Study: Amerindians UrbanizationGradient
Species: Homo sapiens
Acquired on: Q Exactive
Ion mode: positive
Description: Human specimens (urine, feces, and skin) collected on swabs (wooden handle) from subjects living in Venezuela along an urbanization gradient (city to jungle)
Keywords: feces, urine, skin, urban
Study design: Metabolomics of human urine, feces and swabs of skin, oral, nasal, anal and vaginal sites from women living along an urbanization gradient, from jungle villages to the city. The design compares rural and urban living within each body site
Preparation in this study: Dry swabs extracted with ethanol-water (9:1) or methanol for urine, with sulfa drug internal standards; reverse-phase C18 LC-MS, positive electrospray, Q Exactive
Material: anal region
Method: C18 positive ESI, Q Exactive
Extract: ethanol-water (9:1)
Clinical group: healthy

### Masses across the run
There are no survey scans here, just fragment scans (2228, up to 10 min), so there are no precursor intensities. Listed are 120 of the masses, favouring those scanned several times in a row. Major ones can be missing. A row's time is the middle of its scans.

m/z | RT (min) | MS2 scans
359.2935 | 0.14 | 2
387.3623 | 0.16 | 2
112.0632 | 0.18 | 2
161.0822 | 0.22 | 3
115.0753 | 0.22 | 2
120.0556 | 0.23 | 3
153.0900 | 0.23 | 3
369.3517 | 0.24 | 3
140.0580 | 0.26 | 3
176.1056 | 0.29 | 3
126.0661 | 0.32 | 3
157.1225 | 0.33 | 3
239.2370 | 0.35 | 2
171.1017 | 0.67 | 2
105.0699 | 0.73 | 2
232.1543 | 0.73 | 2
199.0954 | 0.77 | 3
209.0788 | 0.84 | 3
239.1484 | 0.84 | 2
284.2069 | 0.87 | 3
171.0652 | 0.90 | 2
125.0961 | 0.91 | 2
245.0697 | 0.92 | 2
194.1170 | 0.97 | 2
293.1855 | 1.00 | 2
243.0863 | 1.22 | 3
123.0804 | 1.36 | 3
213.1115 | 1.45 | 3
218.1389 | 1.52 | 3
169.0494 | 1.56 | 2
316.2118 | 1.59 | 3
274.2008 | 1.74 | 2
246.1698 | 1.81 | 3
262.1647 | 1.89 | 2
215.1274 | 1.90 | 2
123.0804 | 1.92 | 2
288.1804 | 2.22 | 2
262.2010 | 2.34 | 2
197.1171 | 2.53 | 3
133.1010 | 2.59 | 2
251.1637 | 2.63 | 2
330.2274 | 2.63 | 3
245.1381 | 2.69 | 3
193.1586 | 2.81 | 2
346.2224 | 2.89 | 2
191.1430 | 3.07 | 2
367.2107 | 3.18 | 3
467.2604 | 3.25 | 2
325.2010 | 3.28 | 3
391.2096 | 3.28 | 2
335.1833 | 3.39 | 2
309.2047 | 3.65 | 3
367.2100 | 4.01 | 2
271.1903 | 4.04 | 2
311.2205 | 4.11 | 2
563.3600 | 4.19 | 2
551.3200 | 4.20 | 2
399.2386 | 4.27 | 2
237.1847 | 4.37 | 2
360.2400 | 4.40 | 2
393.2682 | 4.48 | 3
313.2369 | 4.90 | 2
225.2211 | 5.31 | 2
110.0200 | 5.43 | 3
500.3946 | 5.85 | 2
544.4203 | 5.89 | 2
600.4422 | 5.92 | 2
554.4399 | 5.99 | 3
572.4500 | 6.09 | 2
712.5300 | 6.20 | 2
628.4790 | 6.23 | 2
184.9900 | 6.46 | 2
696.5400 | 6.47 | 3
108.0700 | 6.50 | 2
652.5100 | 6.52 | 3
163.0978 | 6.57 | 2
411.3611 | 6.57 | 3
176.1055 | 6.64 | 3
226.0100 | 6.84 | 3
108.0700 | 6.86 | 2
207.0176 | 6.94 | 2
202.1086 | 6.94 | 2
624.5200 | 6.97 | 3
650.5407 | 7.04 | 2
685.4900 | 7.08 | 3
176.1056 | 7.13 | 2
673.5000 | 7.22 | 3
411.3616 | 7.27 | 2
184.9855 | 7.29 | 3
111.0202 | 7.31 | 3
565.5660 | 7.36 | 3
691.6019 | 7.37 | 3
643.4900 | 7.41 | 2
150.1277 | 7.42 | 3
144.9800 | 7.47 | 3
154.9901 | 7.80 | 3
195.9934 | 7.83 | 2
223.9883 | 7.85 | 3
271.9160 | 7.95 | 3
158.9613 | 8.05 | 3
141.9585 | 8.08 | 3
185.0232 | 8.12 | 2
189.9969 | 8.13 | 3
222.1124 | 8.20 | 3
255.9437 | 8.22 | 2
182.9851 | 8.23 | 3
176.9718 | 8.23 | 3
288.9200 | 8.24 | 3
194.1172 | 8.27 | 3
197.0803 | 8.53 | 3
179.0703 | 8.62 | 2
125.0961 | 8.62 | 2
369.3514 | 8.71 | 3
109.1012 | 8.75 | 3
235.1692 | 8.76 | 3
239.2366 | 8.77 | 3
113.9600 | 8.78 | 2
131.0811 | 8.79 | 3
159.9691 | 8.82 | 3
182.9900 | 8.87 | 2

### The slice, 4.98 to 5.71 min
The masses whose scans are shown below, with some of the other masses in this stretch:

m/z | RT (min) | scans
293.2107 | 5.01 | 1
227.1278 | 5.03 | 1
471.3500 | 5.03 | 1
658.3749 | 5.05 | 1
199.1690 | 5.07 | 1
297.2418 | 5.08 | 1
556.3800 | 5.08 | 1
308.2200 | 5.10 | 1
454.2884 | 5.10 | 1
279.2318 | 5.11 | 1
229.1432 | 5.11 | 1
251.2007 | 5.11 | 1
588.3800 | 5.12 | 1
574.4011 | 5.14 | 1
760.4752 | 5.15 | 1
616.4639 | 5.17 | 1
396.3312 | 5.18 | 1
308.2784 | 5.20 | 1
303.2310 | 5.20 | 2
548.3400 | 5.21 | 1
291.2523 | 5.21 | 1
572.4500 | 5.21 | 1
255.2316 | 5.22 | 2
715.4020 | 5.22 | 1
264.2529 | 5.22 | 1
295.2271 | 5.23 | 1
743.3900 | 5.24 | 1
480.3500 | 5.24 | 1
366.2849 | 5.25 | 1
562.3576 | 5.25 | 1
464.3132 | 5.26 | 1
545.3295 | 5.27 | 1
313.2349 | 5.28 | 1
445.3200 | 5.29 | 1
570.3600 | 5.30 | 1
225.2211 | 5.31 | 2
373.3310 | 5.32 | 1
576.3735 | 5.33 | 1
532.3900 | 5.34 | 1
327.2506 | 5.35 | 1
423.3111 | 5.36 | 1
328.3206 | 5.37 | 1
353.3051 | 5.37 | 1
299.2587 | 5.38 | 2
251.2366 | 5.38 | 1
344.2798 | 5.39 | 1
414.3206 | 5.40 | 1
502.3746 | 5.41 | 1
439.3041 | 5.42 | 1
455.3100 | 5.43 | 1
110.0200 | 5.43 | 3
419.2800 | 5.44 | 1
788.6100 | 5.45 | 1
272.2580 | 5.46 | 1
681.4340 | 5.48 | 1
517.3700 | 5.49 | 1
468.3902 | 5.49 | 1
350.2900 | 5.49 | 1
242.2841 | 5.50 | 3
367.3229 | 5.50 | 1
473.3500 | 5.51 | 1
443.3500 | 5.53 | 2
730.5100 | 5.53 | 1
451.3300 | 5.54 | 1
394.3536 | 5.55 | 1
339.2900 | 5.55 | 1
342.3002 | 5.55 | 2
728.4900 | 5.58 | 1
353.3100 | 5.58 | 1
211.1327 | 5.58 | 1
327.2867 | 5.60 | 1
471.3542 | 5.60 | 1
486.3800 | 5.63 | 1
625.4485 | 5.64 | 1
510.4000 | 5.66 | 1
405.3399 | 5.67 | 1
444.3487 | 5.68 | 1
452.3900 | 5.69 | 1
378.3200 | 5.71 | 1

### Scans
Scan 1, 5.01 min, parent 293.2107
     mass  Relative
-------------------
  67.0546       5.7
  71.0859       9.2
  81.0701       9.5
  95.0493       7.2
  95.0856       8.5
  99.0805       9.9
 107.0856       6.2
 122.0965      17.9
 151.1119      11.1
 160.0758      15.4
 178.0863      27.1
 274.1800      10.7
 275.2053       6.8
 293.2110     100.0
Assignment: The ion is C18H29O3+. Confidence 1.00.
Peak assignments: 67.0546: C5H7+ | 71.0859: C5H11+ | 81.0701: C6H9+ | 95.0493: C6H7O+ | 95.0856: C7H11+ | 99.0805: C6H11O+ | 107.0856: C8H11+ | 151.1119: C10H15O+ | 293.2110: precursor

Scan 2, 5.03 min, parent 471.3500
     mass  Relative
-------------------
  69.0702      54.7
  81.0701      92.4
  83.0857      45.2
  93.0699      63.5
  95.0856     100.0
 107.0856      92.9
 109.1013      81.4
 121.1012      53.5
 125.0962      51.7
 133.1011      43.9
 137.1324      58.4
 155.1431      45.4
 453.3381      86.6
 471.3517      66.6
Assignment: Ranked ion formulas (unconfirmed): C27H51O4S+, score 0.75. Under C27H51O4S+: assigned ions: 453.3381 C27H49O3S+, 155.1431 C10H19O+, 137.1324 C10H17+, 109.1013 C8H13+, 107.0856 C8H11+, 95.0856 C7H11+, 93.0699 C7H9+, 83.0857 C6H11+, 81.0701 C6H9+, 69.0702 C5H9+.

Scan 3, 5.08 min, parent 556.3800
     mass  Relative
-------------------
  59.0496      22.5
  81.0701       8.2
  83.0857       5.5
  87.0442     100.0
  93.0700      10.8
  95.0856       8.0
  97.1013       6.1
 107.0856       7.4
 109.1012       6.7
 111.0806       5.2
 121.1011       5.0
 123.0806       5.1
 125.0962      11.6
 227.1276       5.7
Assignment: Small ions: 111.0806 C7H11O+, 109.1012 C8H13+, 107.0856 C8H11+, 97.1013 C7H13+, 95.0856 C7H11+, 93.0700 C7H9+, 87.0442 C4H7O2+, 83.0857 C6H11+, 81.0701 C6H9+, 59.0496 C3H7O+. Ranked ion formulas (unconfirmed): C37H50NO3+, score 0.15.

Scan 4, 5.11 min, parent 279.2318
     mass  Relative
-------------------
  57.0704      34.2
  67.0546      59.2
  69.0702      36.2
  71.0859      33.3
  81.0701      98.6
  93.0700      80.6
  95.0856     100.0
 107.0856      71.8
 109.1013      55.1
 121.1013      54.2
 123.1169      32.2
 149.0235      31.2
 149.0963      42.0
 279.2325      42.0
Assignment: The ion is C18H31O2+. Confidence 1.00.
Peak assignments: 57.0704: C4H9+ | 67.0546: C5H7+ | 69.0702: C5H9+ | 71.0859: C5H11+ | 81.0701: C6H9+ | 93.0700: C7H9+ | 95.0856: C7H11+ | 107.0856: C8H11+ | 109.1013: C8H13+ | 123.1169: C9H15+ | 149.0963: C10H13O+ | 279.2325: precursor

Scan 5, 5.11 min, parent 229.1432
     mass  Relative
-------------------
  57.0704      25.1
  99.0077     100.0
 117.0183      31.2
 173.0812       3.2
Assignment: Ion C12H21O4+, likely [M+H]+ of C12H20O4; structure open. Confidence 0.99. Class: Fatty Acyls.
Peak assignments: 57.0704: C4H9+ | 99.0077: C4H3O3+ | 117.0183: C4H5O4+

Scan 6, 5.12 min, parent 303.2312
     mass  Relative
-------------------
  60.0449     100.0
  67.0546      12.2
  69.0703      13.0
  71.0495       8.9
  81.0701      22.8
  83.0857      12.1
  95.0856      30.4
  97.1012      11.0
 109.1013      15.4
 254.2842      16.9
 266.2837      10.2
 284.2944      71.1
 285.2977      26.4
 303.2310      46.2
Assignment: Best ion formula, uncertain: C20H31O2+. Some main peaks are unassigned, so the spectrum may be mixed.

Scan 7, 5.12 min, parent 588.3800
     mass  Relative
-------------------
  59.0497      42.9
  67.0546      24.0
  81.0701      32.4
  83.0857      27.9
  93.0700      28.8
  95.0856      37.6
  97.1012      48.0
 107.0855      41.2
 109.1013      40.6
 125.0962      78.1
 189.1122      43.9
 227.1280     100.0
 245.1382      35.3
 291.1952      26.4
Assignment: Small ions: 109.1013 C8H13+, 107.0855 C8H11+, 97.1012 C7H13+, 95.0856 C7H11+, 93.0700 C7H9+, 83.0857 C6H11+, 81.0701 C6H9+, 67.0546 C5H7+, 59.0497 C3H7O+. Ranked ion formulas (unconfirmed): C34H55NO5P+, score 0.17.

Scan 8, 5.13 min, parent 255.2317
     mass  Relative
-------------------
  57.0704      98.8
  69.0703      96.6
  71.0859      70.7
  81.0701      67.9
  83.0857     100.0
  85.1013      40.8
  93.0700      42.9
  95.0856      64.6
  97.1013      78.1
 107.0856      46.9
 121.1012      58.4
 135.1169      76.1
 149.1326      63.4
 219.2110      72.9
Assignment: The ion is C16H31O2+. Confidence 1.00.
Peak assignments: 57.0704: C4H9+ | 69.0703: C5H9+ | 71.0859: C5H11+ | 81.0701: C6H9+ | 83.0857: C6H11+ | 85.1013: C6H13+ | 93.0700: C7H9+ | 95.0856: C7H11+ | 97.1013: C7H13+ | 107.0856: C8H11+ | 135.1169: C10H15+ | 219.2110: C16H27+ (loss of 2 H2O)

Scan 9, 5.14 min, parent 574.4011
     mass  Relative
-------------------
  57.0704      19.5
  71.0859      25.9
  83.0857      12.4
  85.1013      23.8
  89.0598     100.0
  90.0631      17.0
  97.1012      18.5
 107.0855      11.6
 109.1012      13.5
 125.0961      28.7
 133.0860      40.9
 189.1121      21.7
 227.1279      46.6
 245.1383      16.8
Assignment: Small ions: 109.1012 C8H13+, 107.0855 C8H11+, 97.1012 C7H13+, 89.0598 C4H9O2+, 85.1013 C6H13+, 83.0857 C6H11+, 71.0859 C5H11+, 57.0704 C4H9+. Commonly read as 89.0598 (polyethylene glycol unit), though other structures fit.

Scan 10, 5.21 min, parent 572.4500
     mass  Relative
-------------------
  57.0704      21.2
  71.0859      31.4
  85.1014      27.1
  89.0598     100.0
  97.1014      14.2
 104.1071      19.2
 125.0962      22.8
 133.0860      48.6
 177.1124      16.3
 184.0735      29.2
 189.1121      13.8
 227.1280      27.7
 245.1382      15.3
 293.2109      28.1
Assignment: Best ion formula, uncertain: C30H63NNaO7+. This ion alone may not settle the call. Confidence 0.74.
Peak assignments: 57.0704: C4H9+ | 71.0859: C5H11+ | 85.1014: C6H13+ | 97.1014: C7H13+ | 104.1071: C5H14NO+ | 189.1121: C9H17O4+ | 227.1280: C12H19O4+ | 245.1382: C12H21O5+ | 293.2109: C18H29O3+

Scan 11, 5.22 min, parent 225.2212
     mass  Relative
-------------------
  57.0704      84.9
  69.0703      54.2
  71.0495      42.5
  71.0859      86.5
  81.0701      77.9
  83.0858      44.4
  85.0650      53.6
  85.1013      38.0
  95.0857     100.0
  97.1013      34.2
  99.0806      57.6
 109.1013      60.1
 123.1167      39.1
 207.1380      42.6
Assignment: The ion is C15H29O+. Confidence 0.99.
Peak assignments: 57.0704: C4H9+ | 69.0703: C5H9+ | 71.0495: C4H7O+ | 71.0859: C5H11+ | 81.0701: C6H9+ | 83.0858: C6H11+ | 85.0650: C5H9O+ | 85.1013: C6H13+ | 95.0857: C7H11+ | 97.1013: C7H13+ | 99.0806: C6H11O+ | 109.1013: C8H13+ | 123.1167: C9H15+

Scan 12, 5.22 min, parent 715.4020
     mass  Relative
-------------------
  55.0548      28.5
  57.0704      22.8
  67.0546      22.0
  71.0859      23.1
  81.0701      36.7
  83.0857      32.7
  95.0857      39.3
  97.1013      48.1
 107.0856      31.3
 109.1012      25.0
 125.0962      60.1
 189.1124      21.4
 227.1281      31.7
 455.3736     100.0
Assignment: Small ions: 109.1012 C8H13+, 107.0856 C8H11+, 97.1013 C7H13+, 95.0857 C7H11+, 83.0857 C6H11+, 81.0701 C6H9+, 71.0859 C5H11+, 67.0546 C5H7+, 57.0704 C4H9+, 55.0548 C4H7+. Ranked ion formulas (unconfirmed): C40H59O11+, score 0.09; C38H60NaO11+, score 0.08.

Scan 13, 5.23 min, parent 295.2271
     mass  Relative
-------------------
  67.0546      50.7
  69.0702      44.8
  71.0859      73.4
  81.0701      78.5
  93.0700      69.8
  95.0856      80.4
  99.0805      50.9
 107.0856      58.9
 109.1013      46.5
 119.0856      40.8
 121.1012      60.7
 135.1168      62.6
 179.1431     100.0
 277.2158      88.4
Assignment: The ion is C18H31O3+. Confidence 1.00.
Peak assignments: 67.0546: C5H7+ | 69.0702: C5H9+ | 71.0859: C5H11+ | 81.0701: C6H9+ | 93.0700: C7H9+ | 95.0856: C7H11+ | 99.0805: C6H11O+ | 107.0856: C8H11+ | 109.1013: C8H13+ | 119.0856: C9H11+ | 135.1168: C10H15+ | 179.1431: C12H19O+ | 277.2158: C18H29O2+ (loss of H2O)

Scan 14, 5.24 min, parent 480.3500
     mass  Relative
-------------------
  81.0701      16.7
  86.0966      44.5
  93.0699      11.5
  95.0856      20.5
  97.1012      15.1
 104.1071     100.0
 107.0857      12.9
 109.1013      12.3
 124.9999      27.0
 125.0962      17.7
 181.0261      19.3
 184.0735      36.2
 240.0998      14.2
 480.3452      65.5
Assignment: Small ions: 109.1013 C8H13+, 107.0857 C8H11+, 104.1071 C5H14NO+, 97.1012 C7H13+, 95.0856 C7H11+, 93.0699 C7H9+, 86.0966 C5H12N+, 81.0701 C6H9+. Commonly read as 104.1071 (choline), though other structures fit.

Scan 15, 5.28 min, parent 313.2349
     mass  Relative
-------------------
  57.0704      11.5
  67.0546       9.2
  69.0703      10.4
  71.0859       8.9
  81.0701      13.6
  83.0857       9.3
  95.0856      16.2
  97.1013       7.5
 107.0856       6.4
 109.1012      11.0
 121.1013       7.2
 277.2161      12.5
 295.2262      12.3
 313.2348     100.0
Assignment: Small ions: 109.1012 C8H13+, 107.0856 C8H11+, 97.1013 C7H13+, 95.0856 C7H11+, 83.0857 C6H11+, 81.0701 C6H9+, 71.0859 C5H11+, 69.0703 C5H9+, 67.0546 C5H7+, 57.0704 C4H9+.

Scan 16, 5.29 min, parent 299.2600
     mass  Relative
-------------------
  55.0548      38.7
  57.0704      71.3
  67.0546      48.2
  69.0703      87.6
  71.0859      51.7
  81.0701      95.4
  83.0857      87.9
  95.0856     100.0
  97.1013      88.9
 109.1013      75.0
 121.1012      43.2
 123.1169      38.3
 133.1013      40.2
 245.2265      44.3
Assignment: The ion is C18H35O3+. Confidence 1.00.
Peak assignments: 55.0548: C4H7+ | 57.0704: C4H9+ | 67.0546: C5H7+ | 69.0703: C5H9+ | 71.0859: C5H11+ | 81.0701: C6H9+ | 83.0857: C6H11+ | 95.0856: C7H11+ | 97.1013: C7H13+ | 109.1013: C8H13+ | 123.1169: C9H15+ | 245.2265: C18H29+ (loss of 3 H2O)

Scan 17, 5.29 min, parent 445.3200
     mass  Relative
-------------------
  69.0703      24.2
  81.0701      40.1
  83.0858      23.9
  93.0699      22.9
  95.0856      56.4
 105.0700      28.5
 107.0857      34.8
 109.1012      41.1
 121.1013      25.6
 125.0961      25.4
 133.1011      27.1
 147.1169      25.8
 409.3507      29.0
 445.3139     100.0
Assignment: Ranked ion formulas (unconfirmed): C30H41N2O+, score 0.74. Top candidate: [M+H]+ of C30H40N2O. Under C30H41N2O+: peaks explained: 147.1169 C11H15+, 109.1012 C8H13+, 107.0857 C8H11+, 105.0700 C8H9+, 95.0856 C7H11+, 93.0699 C7H9+, 83.0858 C6H11+, 81.0701 C6H9+, 69.0703 C5H9+.

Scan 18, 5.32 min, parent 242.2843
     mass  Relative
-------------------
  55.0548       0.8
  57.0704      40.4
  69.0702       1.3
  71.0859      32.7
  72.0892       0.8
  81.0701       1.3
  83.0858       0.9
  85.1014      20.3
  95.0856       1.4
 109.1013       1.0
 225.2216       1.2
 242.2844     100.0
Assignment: The ion is C16H36N+. Confidence 1.00. Class: Organonitrogen compounds.
Peak assignments: 57.0704: C4H9+ | 71.0859: C5H11+ | 85.1014: C6H13+ | 242.2844: precursor

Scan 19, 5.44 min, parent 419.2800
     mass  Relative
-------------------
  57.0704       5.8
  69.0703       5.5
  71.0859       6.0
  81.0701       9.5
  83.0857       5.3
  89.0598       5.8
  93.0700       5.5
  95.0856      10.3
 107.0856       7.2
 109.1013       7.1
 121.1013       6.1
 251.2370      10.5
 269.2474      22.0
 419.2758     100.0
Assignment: Ranked ion formulas (unconfirmed): C25H39O5+, score 0.73. Under C25H39O5+: peaks explained: 269.2474 C17H33O2+, 251.2370 C17H31O+, 109.1013 C8H13+, 107.0856 C8H11+, 95.0856 C7H11+, 93.0700 C7H9+, 83.0857 C6H11+, 81.0701 C6H9+, 71.0859 C5H11+, 69.0703 C5H9+, 57.0704 C4H9+.

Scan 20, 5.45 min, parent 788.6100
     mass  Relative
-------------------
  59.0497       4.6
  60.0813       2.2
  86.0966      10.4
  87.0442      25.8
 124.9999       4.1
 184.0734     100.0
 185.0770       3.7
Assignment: Small ions: 87.0442 C4H7O2+, 86.0966 C5H12N+.

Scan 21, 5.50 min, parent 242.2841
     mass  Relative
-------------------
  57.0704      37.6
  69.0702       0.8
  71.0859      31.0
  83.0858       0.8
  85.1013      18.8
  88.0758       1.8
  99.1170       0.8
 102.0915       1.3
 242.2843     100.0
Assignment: The ion is C16H36N+. Confidence 1.00. Class: Organonitrogen compounds.
Peak assignments: 57.0704: C4H9+ | 71.0859: C5H11+ | 85.1013: C6H13+ | 242.2843: precursor

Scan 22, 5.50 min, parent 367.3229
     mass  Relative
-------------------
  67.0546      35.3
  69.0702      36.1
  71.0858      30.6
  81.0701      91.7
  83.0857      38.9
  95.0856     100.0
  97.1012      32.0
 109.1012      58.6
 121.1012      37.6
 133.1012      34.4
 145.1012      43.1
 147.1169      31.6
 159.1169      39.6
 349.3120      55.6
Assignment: The ion is C23H43O3+. Confidence 0.97.
Peak assignments: 67.0546: C5H7+ | 69.0702: C5H9+ | 71.0858: C5H11+ | 81.0701: C6H9+ | 83.0857: C6H11+ | 95.0856: C7H11+ | 97.1012: C7H13+ | 109.1012: C8H13+ | 145.1012: C11H13+ | 147.1169: C11H15+ | 159.1169: C12H15+ | 349.3120: C23H41O2+ (loss of H2O)

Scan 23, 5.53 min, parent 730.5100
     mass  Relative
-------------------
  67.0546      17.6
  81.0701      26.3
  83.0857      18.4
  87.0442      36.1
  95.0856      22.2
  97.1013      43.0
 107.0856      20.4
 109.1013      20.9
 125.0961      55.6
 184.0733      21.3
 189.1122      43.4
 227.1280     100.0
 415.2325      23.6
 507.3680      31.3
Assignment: Best ion formula, uncertain: C39H72NO11+.
Peak assignments: 67.0546: C5H7+ | 81.0701: C6H9+ | 83.0857: C6H11+ | 87.0442: C4H7O2+ | 95.0856: C7H11+ | 97.1013: C7H13+ | 107.0856: C8H11+ | 109.1013: C8H13+ | 189.1122: C9H17O4+ | 227.1280: C12H19O4+ | 415.2325: C21H35O8+ | 507.3680: C30H51O6+

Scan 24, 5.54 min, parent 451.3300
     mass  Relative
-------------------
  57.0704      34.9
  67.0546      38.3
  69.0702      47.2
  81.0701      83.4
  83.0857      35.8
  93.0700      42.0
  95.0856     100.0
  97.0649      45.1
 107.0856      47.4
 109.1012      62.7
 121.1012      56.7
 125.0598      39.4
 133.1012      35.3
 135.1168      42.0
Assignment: Small ions: 135.1168 C10H15+, 125.0598 C7H9O2+, 109.1012 C8H13+, 107.0856 C8H11+, 97.0649 C6H9O+, 95.0856 C7H11+, 93.0700 C7H9+, 83.0857 C6H11+, 81.0701 C6H9+, 69.0702 C5H9+, 67.0546 C5H7+, 57.0704 C4H9+. Ranked ion formulas (unconfirmed): C29H43N2O2+, score 0.18.

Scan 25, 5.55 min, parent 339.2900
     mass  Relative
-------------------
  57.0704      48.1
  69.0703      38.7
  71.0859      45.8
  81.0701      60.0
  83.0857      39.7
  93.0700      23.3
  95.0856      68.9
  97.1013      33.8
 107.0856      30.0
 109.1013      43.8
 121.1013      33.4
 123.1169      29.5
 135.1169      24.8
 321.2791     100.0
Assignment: The ion is C21H39O3+. Confidence 1.00. Class: Fatty Acyls.
Peak assignments: 57.0704: C4H9+ | 69.0703: C5H9+ | 71.0859: C5H11+ | 81.0701: C6H9+ | 83.0857: C6H11+ | 93.0700: C7H9+ | 95.0856: C7H11+ | 97.1013: C7H13+ | 107.0856: C8H11+ | 109.1013: C8H13+ | 123.1169: C9H15+ | 135.1169: C10H15+ | 321.2791: C21H37O2+ (loss of H2O)

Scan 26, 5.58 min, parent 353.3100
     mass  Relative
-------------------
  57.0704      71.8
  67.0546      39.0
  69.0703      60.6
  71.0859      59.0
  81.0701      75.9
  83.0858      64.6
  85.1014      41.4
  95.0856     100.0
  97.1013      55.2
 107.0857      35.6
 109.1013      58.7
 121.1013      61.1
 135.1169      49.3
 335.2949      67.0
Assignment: Small ions: 135.1169 C10H15+, 109.1013 C8H13+, 107.0857 C8H11+, 97.1013 C7H13+, 95.0856 C7H11+, 85.1014 C6H13+, 83.0858 C6H11+, 81.0701 C6H9+, 71.0859 C5H11+, 69.0703 C5H9+, 67.0546 C5H7+, 57.0704 C4H9+.

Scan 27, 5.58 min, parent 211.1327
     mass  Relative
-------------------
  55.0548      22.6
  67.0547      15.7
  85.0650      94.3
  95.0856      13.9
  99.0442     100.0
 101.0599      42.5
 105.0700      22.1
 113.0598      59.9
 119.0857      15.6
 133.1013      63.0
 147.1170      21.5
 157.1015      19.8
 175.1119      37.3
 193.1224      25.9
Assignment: The ion is C12H19O3+. Confidence 1.00.
Peak assignments: 55.0548: C4H7+ | 67.0547: C5H7+ | 85.0650: C5H9O+ | 95.0856: C7H11+ | 99.0442: C5H7O2+ | 101.0599: C5H9O2+ | 105.0700: C8H9+ | 113.0598: C6H9O2+ (loss of C6H10O) | 119.0857: C9H11+ (loss of C3H8O3) | 147.1170: C11H15+ (loss of CH2O2 + H2O) | 157.1015: C12H13+ (loss of 3 H2O) | 175.1119: C12H15O+ (loss of 2 H2O) | 193.1224: C12H17O2+ (loss of H2O)

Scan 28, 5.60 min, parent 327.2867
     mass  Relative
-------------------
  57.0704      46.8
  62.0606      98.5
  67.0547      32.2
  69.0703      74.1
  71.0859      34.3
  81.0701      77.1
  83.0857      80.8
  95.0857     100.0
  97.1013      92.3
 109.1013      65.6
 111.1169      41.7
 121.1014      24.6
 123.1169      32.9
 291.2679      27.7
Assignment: Small ions: 123.1169 C9H15+, 111.1169 C8H15+, 109.1013 C8H13+, 97.1013 C7H13+, 95.0857 C7H11+, 83.0857 C6H11+, 81.0701 C6H9+, 71.0859 C5H11+, 69.0703 C5H9+, 67.0547 C5H7+, 62.0606 C2H8NO+, 57.0704 C4H9+.

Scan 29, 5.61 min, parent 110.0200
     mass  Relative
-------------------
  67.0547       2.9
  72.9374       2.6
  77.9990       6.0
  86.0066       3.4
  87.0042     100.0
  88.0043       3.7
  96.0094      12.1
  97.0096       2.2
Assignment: Likely inorganic or metal-containing ion. This scan alone may not settle the call. Confidence 0.90.

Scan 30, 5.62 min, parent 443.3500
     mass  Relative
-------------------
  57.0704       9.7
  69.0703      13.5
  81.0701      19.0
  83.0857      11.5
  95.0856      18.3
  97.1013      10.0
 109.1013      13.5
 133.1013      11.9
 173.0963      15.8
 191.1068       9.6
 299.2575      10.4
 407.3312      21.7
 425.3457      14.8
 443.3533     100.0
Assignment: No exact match. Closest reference: cholestan-6-oxo-3,5-diol (LMST01010126), CC(C)CCCC(C)C1CCC2C3CC(=O)C4(O)CC(O)CCC4(C)C3CCC12C ([M+H-H2O]+ 401.3414), shifted by +42.0106 (+C2H2O). That gives C29H47O3+. The scaffold is a hypothesis.
Peak assignments: 57.0704: C4H9+ | 69.0703: C5H9+ | 81.0701: C6H9+ | 83.0857: C6H11+ | 95.0856: C7H11+ | 97.1013: C7H13+ | 109.1013: C8H13+ | 173.0963: C12H13O+ | 407.3312: C29H43O+ (loss of 2 H2O) | 443.3533: precursor

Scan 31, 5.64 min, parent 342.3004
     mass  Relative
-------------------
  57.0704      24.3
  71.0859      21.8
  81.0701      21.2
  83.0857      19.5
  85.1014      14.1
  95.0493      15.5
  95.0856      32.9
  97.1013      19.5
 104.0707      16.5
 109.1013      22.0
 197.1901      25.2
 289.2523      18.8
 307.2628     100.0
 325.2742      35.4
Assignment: The ion is C20H40NO3+. Confidence 1.00.
Peak assignments: 57.0704: C4H9+ | 71.0859: C5H11+ | 81.0701: C6H9+ | 83.0857: C6H11+ | 85.1014: C6H13+ | 95.0493: C6H7O+ | 95.0856: C7H11+ | 97.1013: C7H13+ | 109.1013: C8H13+ | 197.1901: C13H25O+ | 289.2523: C20H33O+ (loss of 2 H2O + NH3) | 307.2628: C20H35O2+ (loss of H2O + NH3) | 325.2742: C20H37O3+ (loss of NH3)

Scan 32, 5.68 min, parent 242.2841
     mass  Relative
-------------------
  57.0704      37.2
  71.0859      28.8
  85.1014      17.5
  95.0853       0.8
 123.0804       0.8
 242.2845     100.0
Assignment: The ion is C16H36N+. Confidence 1.00. Class: Organonitrogen compounds.
Peak assignments: 57.0704: C4H9+ | 71.0859: C5H11+ | 85.1014: C6H13+ | 242.2845: precursor

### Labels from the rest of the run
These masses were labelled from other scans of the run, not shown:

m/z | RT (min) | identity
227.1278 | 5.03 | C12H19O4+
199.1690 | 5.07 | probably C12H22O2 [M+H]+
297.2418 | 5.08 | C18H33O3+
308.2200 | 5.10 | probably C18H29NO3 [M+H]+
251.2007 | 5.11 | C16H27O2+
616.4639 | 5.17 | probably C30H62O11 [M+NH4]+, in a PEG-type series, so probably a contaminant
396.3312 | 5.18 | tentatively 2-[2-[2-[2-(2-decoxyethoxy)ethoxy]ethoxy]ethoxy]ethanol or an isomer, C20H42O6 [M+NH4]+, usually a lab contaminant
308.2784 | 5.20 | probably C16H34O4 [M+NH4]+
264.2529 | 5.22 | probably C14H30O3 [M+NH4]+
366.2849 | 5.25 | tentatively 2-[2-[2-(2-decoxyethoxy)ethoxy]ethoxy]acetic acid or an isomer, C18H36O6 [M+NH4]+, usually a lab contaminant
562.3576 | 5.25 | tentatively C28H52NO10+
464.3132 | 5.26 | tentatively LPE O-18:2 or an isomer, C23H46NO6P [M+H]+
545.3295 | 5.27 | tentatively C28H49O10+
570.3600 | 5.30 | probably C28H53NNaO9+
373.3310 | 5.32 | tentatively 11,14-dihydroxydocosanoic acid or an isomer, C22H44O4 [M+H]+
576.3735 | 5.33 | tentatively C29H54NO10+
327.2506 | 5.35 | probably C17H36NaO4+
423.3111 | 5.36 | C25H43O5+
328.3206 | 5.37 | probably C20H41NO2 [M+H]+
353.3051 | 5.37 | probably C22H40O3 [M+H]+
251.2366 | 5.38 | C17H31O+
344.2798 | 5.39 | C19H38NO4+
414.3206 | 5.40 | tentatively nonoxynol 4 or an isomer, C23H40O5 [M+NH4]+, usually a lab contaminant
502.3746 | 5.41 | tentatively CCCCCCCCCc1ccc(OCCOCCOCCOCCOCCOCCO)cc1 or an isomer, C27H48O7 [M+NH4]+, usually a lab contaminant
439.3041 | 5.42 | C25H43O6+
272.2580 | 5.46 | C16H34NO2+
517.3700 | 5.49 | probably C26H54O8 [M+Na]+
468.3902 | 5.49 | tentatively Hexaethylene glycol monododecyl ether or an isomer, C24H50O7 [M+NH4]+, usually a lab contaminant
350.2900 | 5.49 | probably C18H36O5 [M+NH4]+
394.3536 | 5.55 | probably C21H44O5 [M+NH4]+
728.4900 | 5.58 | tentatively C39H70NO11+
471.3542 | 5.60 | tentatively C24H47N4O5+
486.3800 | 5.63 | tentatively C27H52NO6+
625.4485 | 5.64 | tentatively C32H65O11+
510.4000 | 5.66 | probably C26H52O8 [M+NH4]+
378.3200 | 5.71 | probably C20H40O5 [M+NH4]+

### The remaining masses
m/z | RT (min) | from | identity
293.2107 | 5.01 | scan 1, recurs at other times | C18H29O3+ (perhaps background, or a peak's tail)
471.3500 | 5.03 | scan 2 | unknown
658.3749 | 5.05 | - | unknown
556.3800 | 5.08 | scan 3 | unknown
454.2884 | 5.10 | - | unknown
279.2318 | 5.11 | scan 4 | C18H31O2+
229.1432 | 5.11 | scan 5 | probably C12H20O4 [M+H]+
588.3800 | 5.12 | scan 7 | unknown
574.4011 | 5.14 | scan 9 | unknown
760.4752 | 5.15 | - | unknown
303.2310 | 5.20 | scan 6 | tentatively C20H31O2+ (the spectrum may be mixed)
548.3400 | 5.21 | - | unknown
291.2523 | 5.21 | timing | probably [M+H]+ of the molecule that gives 308.2784 (C16H34O4)
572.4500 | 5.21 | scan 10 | tentatively C30H63NNaO7+
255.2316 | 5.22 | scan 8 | C16H31O2+
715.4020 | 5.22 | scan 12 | unknown
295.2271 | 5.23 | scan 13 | C18H31O3+
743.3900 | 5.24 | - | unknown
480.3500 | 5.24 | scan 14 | unknown
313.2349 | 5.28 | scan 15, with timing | probably [M+Na]+ of the molecule that gives 308.2784 (C16H34O4)
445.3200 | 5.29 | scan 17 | unknown
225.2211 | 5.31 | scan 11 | C15H29O+
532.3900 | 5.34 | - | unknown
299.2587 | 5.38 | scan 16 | C18H35O3+
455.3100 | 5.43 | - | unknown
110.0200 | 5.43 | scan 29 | probably an inorganic or metal-containing ion
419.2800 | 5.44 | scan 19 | unknown
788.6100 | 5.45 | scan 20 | unknown
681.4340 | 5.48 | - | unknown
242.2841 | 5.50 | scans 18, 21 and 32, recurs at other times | C16H36N+ (perhaps background, or a peak's tail)
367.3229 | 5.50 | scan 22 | C23H43O3+
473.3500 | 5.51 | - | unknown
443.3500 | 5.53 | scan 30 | C29H47O3+
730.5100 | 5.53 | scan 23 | tentatively C39H72NO11+
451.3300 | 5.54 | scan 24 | unknown
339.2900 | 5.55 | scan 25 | C21H39O3+
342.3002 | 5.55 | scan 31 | C20H40NO3+
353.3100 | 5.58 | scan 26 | unknown
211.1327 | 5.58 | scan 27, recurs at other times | C12H19O3+ (perhaps background, or a peak's tail)
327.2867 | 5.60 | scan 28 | unknown
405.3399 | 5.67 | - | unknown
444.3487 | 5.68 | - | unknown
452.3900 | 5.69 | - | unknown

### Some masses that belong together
- At 5.20 min, 3 masses probably come from one molecule, C16H34O4: 308.2784 [M+NH4]+, 291.2523 [M+H]+ and 313.2349 [M+Na]+.